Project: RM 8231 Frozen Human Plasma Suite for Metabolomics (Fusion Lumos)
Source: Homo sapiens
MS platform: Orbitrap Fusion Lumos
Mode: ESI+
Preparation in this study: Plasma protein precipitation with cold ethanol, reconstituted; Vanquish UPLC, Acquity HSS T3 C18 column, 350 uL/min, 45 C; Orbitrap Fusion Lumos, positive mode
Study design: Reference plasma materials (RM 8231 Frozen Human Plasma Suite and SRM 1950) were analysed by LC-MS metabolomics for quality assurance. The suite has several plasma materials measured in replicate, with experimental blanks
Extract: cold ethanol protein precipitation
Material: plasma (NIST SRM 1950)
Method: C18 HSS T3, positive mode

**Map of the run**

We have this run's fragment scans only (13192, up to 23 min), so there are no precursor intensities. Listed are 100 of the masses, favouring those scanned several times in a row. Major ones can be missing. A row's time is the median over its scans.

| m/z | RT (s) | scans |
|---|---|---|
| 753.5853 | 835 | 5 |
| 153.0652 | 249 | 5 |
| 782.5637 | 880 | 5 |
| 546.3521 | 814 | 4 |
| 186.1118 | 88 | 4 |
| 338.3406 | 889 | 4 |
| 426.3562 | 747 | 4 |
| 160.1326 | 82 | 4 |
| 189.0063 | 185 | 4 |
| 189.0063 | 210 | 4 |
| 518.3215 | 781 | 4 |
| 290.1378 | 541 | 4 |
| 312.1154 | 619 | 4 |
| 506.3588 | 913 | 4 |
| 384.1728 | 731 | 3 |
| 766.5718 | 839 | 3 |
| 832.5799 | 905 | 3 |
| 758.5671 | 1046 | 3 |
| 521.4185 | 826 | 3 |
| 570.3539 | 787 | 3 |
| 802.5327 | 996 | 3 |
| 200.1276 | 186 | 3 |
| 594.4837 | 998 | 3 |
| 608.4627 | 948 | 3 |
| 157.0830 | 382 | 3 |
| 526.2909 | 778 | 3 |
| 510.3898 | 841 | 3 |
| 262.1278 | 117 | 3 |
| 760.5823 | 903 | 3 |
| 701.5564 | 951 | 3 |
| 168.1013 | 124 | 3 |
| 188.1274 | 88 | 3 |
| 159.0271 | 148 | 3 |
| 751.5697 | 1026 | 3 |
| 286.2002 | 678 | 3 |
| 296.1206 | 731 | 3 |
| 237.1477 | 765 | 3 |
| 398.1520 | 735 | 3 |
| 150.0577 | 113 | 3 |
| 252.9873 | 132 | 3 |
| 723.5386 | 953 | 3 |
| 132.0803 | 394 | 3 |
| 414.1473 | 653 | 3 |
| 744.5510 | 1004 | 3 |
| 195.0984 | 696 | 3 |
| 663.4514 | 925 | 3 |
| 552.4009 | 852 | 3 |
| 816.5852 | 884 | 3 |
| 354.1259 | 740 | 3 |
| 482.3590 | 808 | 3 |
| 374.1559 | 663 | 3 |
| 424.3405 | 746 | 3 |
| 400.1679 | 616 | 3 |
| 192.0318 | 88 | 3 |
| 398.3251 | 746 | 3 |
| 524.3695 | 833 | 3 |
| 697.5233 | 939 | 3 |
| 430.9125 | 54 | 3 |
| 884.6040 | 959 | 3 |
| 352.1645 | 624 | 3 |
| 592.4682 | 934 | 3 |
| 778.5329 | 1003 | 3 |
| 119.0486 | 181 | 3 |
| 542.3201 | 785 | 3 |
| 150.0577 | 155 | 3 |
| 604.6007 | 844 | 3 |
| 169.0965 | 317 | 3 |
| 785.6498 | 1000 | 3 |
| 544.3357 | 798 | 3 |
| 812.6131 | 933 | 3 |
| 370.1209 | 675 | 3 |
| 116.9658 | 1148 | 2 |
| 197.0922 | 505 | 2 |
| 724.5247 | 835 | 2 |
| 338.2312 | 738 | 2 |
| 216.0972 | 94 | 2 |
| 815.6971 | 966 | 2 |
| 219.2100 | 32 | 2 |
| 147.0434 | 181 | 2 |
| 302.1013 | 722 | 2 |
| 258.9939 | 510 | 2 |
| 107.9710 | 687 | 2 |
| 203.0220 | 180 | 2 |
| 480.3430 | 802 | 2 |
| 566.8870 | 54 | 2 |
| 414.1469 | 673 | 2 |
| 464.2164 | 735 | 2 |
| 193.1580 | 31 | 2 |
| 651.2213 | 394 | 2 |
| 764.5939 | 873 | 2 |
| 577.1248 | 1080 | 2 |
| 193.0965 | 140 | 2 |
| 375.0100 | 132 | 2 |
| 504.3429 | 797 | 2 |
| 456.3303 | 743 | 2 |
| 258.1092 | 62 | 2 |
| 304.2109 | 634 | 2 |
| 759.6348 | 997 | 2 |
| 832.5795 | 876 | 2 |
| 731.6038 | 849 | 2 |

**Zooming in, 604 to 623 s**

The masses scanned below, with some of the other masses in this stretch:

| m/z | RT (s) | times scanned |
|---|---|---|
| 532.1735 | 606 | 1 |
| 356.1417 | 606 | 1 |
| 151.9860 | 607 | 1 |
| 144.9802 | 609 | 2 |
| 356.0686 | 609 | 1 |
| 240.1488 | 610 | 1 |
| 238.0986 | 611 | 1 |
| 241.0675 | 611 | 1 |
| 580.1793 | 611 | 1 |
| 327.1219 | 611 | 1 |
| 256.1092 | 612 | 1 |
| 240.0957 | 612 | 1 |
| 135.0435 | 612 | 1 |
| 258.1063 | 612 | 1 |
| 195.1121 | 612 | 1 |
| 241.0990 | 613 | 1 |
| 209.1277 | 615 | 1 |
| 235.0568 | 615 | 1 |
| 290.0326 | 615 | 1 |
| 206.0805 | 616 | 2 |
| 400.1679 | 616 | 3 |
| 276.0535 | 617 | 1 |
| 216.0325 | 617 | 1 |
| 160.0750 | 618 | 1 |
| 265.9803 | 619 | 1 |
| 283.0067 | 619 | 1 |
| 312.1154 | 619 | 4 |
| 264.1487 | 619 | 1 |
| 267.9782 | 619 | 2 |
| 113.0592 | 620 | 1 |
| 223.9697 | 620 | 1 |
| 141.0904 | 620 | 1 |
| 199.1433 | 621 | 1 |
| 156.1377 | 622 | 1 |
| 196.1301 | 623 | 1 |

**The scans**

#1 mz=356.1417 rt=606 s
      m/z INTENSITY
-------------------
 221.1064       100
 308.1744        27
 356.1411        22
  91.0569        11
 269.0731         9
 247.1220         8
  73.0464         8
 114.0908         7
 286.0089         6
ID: The ion is C19H22N3O2S+.
Assigned peaks: 91.0569 = C4H11S+; 114.0908 = C6H12NO+; 221.1064 = C15H13N2+ loss of C4H9NO2S; 247.1220 = C17H15N2+ loss of C2H7NO2S; 269.0731 = C15H13N2OS+ loss of C4H9NO; 308.1744 = C19H22N3O+ loss of OS; 356.1411 = C19H22N3O2S+ precursor

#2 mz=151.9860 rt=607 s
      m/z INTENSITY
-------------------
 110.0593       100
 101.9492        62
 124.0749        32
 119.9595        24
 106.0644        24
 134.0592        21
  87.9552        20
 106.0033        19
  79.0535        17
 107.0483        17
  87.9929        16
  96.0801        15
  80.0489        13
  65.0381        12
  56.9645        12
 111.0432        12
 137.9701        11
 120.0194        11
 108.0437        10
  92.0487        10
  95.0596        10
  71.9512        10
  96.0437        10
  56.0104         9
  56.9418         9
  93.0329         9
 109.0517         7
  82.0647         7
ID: Neutral losses: CH4O to 119.9595.

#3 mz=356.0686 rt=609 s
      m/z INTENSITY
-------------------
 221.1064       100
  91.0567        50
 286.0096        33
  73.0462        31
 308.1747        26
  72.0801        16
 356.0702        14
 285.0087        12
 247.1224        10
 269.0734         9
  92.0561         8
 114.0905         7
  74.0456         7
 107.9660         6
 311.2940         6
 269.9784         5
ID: Small ions: 114.0905 C6H12NO+, 72.0801 C4H10N+.

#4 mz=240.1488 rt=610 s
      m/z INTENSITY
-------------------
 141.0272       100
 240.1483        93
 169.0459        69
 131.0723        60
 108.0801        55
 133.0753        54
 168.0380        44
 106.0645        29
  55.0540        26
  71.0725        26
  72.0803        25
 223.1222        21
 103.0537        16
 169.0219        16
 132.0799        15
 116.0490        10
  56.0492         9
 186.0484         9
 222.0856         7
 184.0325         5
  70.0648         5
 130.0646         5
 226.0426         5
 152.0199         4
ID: The ion is C15H18N3+.
Assigned peaks: 55.0540 = C4H7+ loss of C11H11N3; 56.0492 = C3H6N+ loss of C12H12N2; 70.0648 = C4H8N+ loss of C11H10N2; 72.0803 = C4H10N+ loss of C11H8N2; 103.0537 = C8H7+ loss of C7H11N3; 106.0645 = C7H8N+ loss of C8H10N2; 108.0801 = C7H10N+ loss of C8H8N2; 116.0490 = C8H6N+ loss of C7H12N2; 130.0646 = C9H8N+ loss of C6H10N2; 131.0723 = C9H9N+•; 132.0799 = C9H10N+ loss of C6H8N2; 133.0753 = C8H9N2+ loss of C7H9N; 223.1222 = C15H15N2+ loss of NH3; 240.1483 = C15H18N3+ precursor

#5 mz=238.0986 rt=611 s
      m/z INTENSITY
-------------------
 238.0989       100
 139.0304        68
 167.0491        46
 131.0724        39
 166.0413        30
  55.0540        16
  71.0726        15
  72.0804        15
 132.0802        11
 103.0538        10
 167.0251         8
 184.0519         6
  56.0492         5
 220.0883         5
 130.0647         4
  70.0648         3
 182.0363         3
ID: [M+H-H2O]+ of C13H18ClNO2; best candidate, uncertain: Radafaxine, CC1NC(C)(C)COC1(O)c1cccc(Cl)c1.
Chance of each structure for C13H18ClNO2 [M+H-H2O]+: Radafaxine, CC1NC(C)(C)COC1(O)c1cccc(Cl)c1 (0.67); hydroxybupropion, CC(NC(C)(C)CO)C(=O)c1cccc(Cl)c1 (0.23); something else (0.10)
Assigned peaks: 55.0540 = C4H7+ loss of C9H10ClNO; 56.0492 = C3H6N+ loss of C10H11ClO; 70.0648 = C4H8N+ loss of C9H9ClO; 72.0804 = C4H10N+ loss of C9H7ClO; 103.0538 = C8H7+ loss of C5H10ClNO; 130.0647 = C9H8N+ loss of C4H9ClO; 131.0724 = C9H9N+•; 132.0802 = C9H10N+ loss of C4H7ClO; 139.0304 = C8H8Cl+ loss of C5H9NO; 166.0413 = C9H9ClN+ loss of C4H8O; 167.0251 = C9H8ClO+ loss of C4H9N; 167.0491 = C9H10ClN+•; 182.0363 = C9H9ClNO+ loss of C4H8; 184.0519 = C9H11ClNO+ loss of C4H6; 238.0989 = C13H17ClNO+ precursor

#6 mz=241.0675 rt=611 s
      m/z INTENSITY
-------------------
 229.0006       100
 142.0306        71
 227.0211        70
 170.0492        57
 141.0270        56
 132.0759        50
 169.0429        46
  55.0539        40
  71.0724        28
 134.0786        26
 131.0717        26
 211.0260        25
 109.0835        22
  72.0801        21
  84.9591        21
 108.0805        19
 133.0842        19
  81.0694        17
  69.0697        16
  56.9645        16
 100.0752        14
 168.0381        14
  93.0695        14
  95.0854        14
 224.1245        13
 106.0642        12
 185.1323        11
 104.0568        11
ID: Small ions: 106.0642 C7H8N+, 81.0694 C6H9+, 69.0697 C5H9+, 55.0539 C4H7+.

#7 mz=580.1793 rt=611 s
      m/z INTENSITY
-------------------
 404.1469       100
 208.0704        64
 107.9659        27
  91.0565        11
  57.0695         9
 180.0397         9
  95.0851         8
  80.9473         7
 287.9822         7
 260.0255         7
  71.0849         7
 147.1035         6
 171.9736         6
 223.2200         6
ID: Neutral losses: C6H8O6 to 404.1469. Small ions: 95.0851 C7H11+, 71.0849 C5H11+, 57.0695 C4H9+.

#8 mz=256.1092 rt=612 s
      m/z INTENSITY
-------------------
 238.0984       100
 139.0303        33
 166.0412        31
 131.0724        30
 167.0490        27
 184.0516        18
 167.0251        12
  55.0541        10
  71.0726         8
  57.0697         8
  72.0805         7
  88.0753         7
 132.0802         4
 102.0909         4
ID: Appears at about the same time as scan 5, and together they fit one molecule, C13H18ClNO2, as [M+H-H2O]+ there and [M+H]+ here. Neutral formula C13H18ClNO2 ([M+H]+); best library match Radafaxine, SMILES CC1NC(C)(C)COC1(O)c1cccc(Cl)c1.
Assigned peaks: 55.0541 = C4H7+; 72.0805 = C4H10N+ loss of C9H9ClO2; 131.0724 = C9H9N+•; 132.0802 = C9H10N+ loss of C4H9ClO2; 139.0303 = C8H8Cl+ loss of C5H11NO2; 166.0412 = C9H9ClN+ loss of C4H10O2; 167.0251 = C9H8ClO+ loss of C4H11NO; 167.0490 = C9H10ClN+•; 184.0516 = C9H11ClNO+ loss of C4H8O; 238.0984 = C13H17ClNO+ loss of H2O

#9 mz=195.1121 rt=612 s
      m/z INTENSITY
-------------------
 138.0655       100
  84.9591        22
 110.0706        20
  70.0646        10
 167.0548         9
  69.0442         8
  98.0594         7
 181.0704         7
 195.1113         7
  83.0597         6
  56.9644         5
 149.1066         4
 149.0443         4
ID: Ion formula probably C10H15N2O2+. This ion alone may not settle the call. Much of the strong signal is not assigned to this ion.

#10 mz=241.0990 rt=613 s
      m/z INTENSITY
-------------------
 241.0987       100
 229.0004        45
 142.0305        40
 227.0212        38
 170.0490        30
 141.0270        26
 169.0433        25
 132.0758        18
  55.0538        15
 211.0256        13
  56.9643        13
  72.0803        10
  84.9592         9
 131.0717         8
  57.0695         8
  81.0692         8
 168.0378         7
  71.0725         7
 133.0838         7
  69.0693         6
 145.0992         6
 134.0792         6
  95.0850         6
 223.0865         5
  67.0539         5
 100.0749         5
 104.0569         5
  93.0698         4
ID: Neutral losses: H2O to 223.0865. Small ions: 100.0749 C5H10NO+, 95.0850 C7H11+, 81.0692 C6H9+, 72.0803 C4H10N+, 69.0693 C5H9+, 67.0539 C5H7+, 57.0695 C4H9+, 55.0538 C4H7+.

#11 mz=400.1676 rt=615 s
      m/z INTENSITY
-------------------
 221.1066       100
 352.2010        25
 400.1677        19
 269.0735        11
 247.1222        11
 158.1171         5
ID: [M+H]+ of Quetiapine Sulfoxide (C21H25N3O3S); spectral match. [O-][S+]1c2ccccc2N=C(N2CCN(CCOCCO)CC2)c2ccccc21.
Assigned peaks: 158.1171 = C8H16NO2+; 400.1677 = C21H26N3O3S+ precursor

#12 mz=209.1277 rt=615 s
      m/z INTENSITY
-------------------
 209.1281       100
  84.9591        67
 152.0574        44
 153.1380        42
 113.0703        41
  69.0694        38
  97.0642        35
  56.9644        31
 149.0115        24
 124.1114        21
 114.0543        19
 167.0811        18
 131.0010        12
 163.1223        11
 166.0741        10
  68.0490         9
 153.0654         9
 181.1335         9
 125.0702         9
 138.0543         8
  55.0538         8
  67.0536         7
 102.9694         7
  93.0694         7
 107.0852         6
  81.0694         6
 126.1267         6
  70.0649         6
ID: Ion formula probably C11H17N2O2+.
Assigned peaks: 55.0538 = C4H7+ loss of C7H10N2O2; 67.0536 = C5H7+ loss of C6H10N2O2; 68.0490 = C4H6N+ loss of C7H11NO2; 69.0694 = C5H9+ loss of C6H8N2O2; 70.0649 = C4H8N+ loss of C7H9NO2; 81.0694 = C6H9+ loss of C5H8N2O2; 93.0694 = C7H9+ loss of C4H8N2O2; 97.0642 = C6H9O+ loss of C5H8N2O; 107.0852 = C8H11+ loss of C3H6N2O2; 113.0703 = C5H9N2O+ loss of C6H8O; 114.0543 = C5H8NO2+ loss of C6H9N; 124.1114 = C8H14N+ loss of C3H3NO2; 125.0702 = C6H9N2O+ loss of C5H8O; 126.1267 = C8H16N+ loss of C3HNO2; 138.0543 = C7H8NO2+ loss of C4H9N; 152.0574 = C7H8N2O2+•; 153.0654 = C7H9N2O2+ loss of C4H8; 153.1380 = C9H17N2+ loss of C2O2; 163.1223 = C10H15N2+ loss of CH2O2; 167.0811 = C8H11N2O2+ loss of C3H6; 209.1281 = C11H17N2O2+ precursor

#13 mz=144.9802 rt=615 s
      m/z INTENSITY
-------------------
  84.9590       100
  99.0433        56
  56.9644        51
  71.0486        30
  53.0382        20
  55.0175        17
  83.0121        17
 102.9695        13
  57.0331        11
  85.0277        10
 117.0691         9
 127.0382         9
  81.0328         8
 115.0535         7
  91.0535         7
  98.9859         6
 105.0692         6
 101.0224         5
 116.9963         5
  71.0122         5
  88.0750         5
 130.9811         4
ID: Neutral losses: C2H2O to 102.9695, C2H4O2 to 84.9590. Small ions: 83.0121 C4H3O2+.

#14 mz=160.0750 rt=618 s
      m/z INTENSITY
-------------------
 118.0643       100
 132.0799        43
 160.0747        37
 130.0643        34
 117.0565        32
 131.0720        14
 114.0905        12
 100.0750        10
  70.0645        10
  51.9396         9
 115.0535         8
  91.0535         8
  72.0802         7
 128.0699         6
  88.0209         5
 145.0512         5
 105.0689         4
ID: The ion is C10H10NO+. May be an in-source fragment.
Assigned peaks: 91.0535 = C7H7+ loss of C3H3NO; 105.0689 = C8H9+ loss of C2HNO; 115.0535 = C9H7+ loss of CH3NO; 117.0565 = C8H7N+•; 118.0643 = C8H8N+ loss of C2H2O; 130.0643 = C9H8N+ loss of CH2O; 131.0720 = C9H9N+•; 132.0799 = C9H10N+ loss of CO; 160.0747 = C10H10NO+ precursor

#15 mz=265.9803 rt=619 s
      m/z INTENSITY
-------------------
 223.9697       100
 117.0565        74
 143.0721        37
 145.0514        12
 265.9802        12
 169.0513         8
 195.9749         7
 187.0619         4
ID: Ion formula probably C11H9BrNO2+.
Assigned peaks: 117.0565 = C8H7N+•; 143.0721 = C10H9N+•; 145.0514 = C9H7NO+•; 195.9749 = C8H7BrN+ loss of C3H2O2; 223.9697 = C9H7BrNO+ loss of C2H2O; 265.9802 = C11H9BrNO2+ precursor

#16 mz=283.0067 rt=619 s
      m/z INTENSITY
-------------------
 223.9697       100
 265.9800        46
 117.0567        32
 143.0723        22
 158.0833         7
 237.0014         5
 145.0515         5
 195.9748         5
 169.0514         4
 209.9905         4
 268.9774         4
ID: Tentatively 5-Bromo-tryptophan, NC(Cc1c[nH]c2ccc(Br)cc12)C(=O)O or a related isomer (C11H11BrN2O2, [M+H]+).
Chance of each structure for C11H11BrN2O2 [M+H]+: 5-Bromo-tryptophan, NC(Cc1c[nH]c2ccc(Br)cc12)C(=O)O (0.22); 2-amino-3-(6-bromo-1H-indol-3-yl)propanoic acid, NC(Cc1c[nH]c2cc(Br)ccc12)C(=O)O (0.18); something else (0.60)
Assigned peaks: 117.0567 = C8H7N+•; 143.0723 = C10H9N+•; 195.9748 = C8H7BrN+ loss of C3H5NO2; 209.9905 = C9H9BrN+ loss of C2H3NO2; 223.9697 = C9H7BrNO+ loss of C2H5NO; 237.0014 = C10H10BrN2+ loss of CH2O2; 265.9800 = C11H9BrNO2+ loss of NH3

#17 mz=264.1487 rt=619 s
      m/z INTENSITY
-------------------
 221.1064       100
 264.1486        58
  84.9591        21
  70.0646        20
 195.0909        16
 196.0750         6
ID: C17H18N3+; most likely C17H17N3 as [M+H]+. No structure assigned.
Chance of each structure for C17H17N3 [M+H]+: 6-piperazin-1-ylphenanthridine, c1ccc2c(c1)nc(N1CCNCC1)c1ccccc12 (0.19); something else (0.81)
Assigned peaks: 70.0646 = C4H8N+ loss of C13H10N2; 195.0909 = C13H11N2+ loss of C4H7N; 221.1064 = C15H13N2+ loss of C2H5N; 264.1486 = C17H18N3+ precursor

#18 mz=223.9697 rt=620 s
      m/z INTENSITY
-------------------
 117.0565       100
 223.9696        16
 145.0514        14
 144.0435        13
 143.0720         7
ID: The ion is C9H7BrNO+.
Assigned peaks: 117.0565 = C8H7N+•; 144.0435 = C9H6NO+ loss of HBr; 145.0514 = C9H7NO+•; 223.9696 = C9H7BrNO+ precursor

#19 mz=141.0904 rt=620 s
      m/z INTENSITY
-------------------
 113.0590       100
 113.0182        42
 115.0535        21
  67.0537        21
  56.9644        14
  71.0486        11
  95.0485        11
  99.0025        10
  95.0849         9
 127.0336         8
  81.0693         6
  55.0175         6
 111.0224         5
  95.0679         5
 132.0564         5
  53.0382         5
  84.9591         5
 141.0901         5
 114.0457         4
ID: C8H13O2+; most likely C8H12O2 as [M+H]+. No structure assigned.
Chance of each structure for C8H12O2 [M+H]+: 3-Ethoxy-2-cyclohexen-1-one, CCOC1=CC(=O)CCC1 (0.10); ethyl hex-5-ynoate, C#CCCCC(=O)OCC (0.04); something else (0.86)
Assigned peaks: 53.0382 = C4H5+ loss of C4H8O2; 55.0175 = C3H3O+ loss of C5H10O; 67.0537 = C5H7+ loss of C3H6O2; 71.0486 = C4H7O+ loss of C4H6O; 81.0693 = C6H9+ loss of C2H4O2; 95.0485 = C6H7O+ loss of C2H6O; 95.0849 = C7H11+ loss of CH2O2; 113.0590 = C6H9O2+ loss of C2H4; 141.0901 = C8H13O2+ precursor

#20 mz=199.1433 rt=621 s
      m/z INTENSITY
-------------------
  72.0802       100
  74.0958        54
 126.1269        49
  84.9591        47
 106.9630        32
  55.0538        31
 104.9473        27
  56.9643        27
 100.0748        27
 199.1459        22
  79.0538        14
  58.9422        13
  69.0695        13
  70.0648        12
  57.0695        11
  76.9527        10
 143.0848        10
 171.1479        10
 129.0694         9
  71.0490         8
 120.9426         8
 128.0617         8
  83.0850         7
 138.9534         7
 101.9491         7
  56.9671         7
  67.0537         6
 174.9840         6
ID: The ion is C10H19N2O2+.
Chance of each structure for C10H18N2O2 [M+H]+: 3,6-Diisopropylpiperazine-2,5-dione, CC(C)C1NC(=O)C(C(C)C)NC1=O (0.11); something else (0.89)
Assigned peaks: 55.0538 = C4H7+ loss of C6H12N2O2; 57.0695 = C4H9+ loss of C6H10N2O2; 67.0537 = C5H7+ loss of C5H12N2O2; 69.0695 = C5H9+ loss of C5H10N2O2; 70.0648 = C4H8N+ loss of C6H11NO2; 71.0490 = C4H7O+ loss of C6H12N2O; 72.0802 = C4H10N+ loss of C6H9NO2; 74.0958 = C4H12N+ loss of C6H7NO2; 79.0538 = C6H7+ loss of C4H12N2O2; 83.0850 = C6H11+ loss of C4H8N2O2; 100.0748 = C5H10NO+ loss of C5H9NO; 126.1269 = C8H16N+ loss of C2H3NO2; 171.1479 = C9H19N2O+ loss of CO

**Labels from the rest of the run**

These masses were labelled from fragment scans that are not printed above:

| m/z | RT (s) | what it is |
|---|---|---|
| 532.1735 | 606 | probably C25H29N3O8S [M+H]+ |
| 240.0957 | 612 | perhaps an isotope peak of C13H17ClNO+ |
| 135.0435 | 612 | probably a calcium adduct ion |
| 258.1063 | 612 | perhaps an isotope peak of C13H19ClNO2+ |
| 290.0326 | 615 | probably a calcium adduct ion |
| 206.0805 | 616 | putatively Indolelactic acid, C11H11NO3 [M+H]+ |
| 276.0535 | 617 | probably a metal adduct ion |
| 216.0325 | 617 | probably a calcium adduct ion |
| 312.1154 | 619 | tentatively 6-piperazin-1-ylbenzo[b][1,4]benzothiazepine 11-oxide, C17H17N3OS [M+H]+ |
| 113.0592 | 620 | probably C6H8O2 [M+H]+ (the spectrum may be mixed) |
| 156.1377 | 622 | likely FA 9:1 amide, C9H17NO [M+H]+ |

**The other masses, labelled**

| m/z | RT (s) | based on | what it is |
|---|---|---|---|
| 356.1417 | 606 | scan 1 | C19H22N3O2S+ |
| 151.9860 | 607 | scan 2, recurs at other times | no label (perhaps background, or a peak's tail) |
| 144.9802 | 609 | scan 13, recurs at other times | no label (perhaps background, or a peak's tail) |
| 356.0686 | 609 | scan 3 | no label |
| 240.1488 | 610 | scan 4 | C15H18N3+ |
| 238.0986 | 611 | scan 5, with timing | probably [M+H-H2O]+ of the molecule that gives 256.1092 (putatively Radafaxine) |
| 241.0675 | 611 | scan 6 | no label |
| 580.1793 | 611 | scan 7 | no label |
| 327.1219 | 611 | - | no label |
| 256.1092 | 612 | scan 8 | putatively Radafaxine, C13H18ClNO2 [M+H]+ |
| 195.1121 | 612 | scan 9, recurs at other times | tentatively C10H15N2O2+ (the spectrum may be mixed) (perhaps background, or a peak's tail) |
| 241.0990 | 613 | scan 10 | no label |
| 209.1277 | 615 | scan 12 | tentatively C11H17N2O2+ |
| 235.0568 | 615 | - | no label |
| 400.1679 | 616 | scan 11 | putatively Quetiapine Sulfoxide, C21H25N3O3S [M+H]+ |
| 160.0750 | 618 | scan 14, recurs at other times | C10H10NO+ (perhaps background, or a peak's tail) |
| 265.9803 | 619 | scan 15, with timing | probably [M+H-NH3]+ of the molecule that gives 283.0067 (tentatively 5-Bromo-tryptophan or an isomer) |
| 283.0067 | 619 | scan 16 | tentatively 5-Bromo-tryptophan or an isomer, C11H11BrN2O2 [M+H]+ |
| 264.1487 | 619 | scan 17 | probably C17H17N3 [M+H]+ |
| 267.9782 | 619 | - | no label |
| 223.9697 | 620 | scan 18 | C9H7BrNO+ |
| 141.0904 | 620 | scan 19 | probably C8H12O2 [M+H]+ |
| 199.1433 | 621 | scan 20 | C10H19N2O2+ |
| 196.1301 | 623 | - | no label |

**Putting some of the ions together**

- At 612 s, 2 masses probably come from one molecule, putatively Radafaxine (C13H18ClNO2): 256.1092 [M+H]+ and 238.0986 [M+H-H2O]+.
- At 619 s, 2 masses probably come from one molecule, tentatively 5-Bromo-tryptophan or an isomer (C11H11BrN2O2): 283.0067 [M+H]+ and 265.9803 [M+H-NH3]+.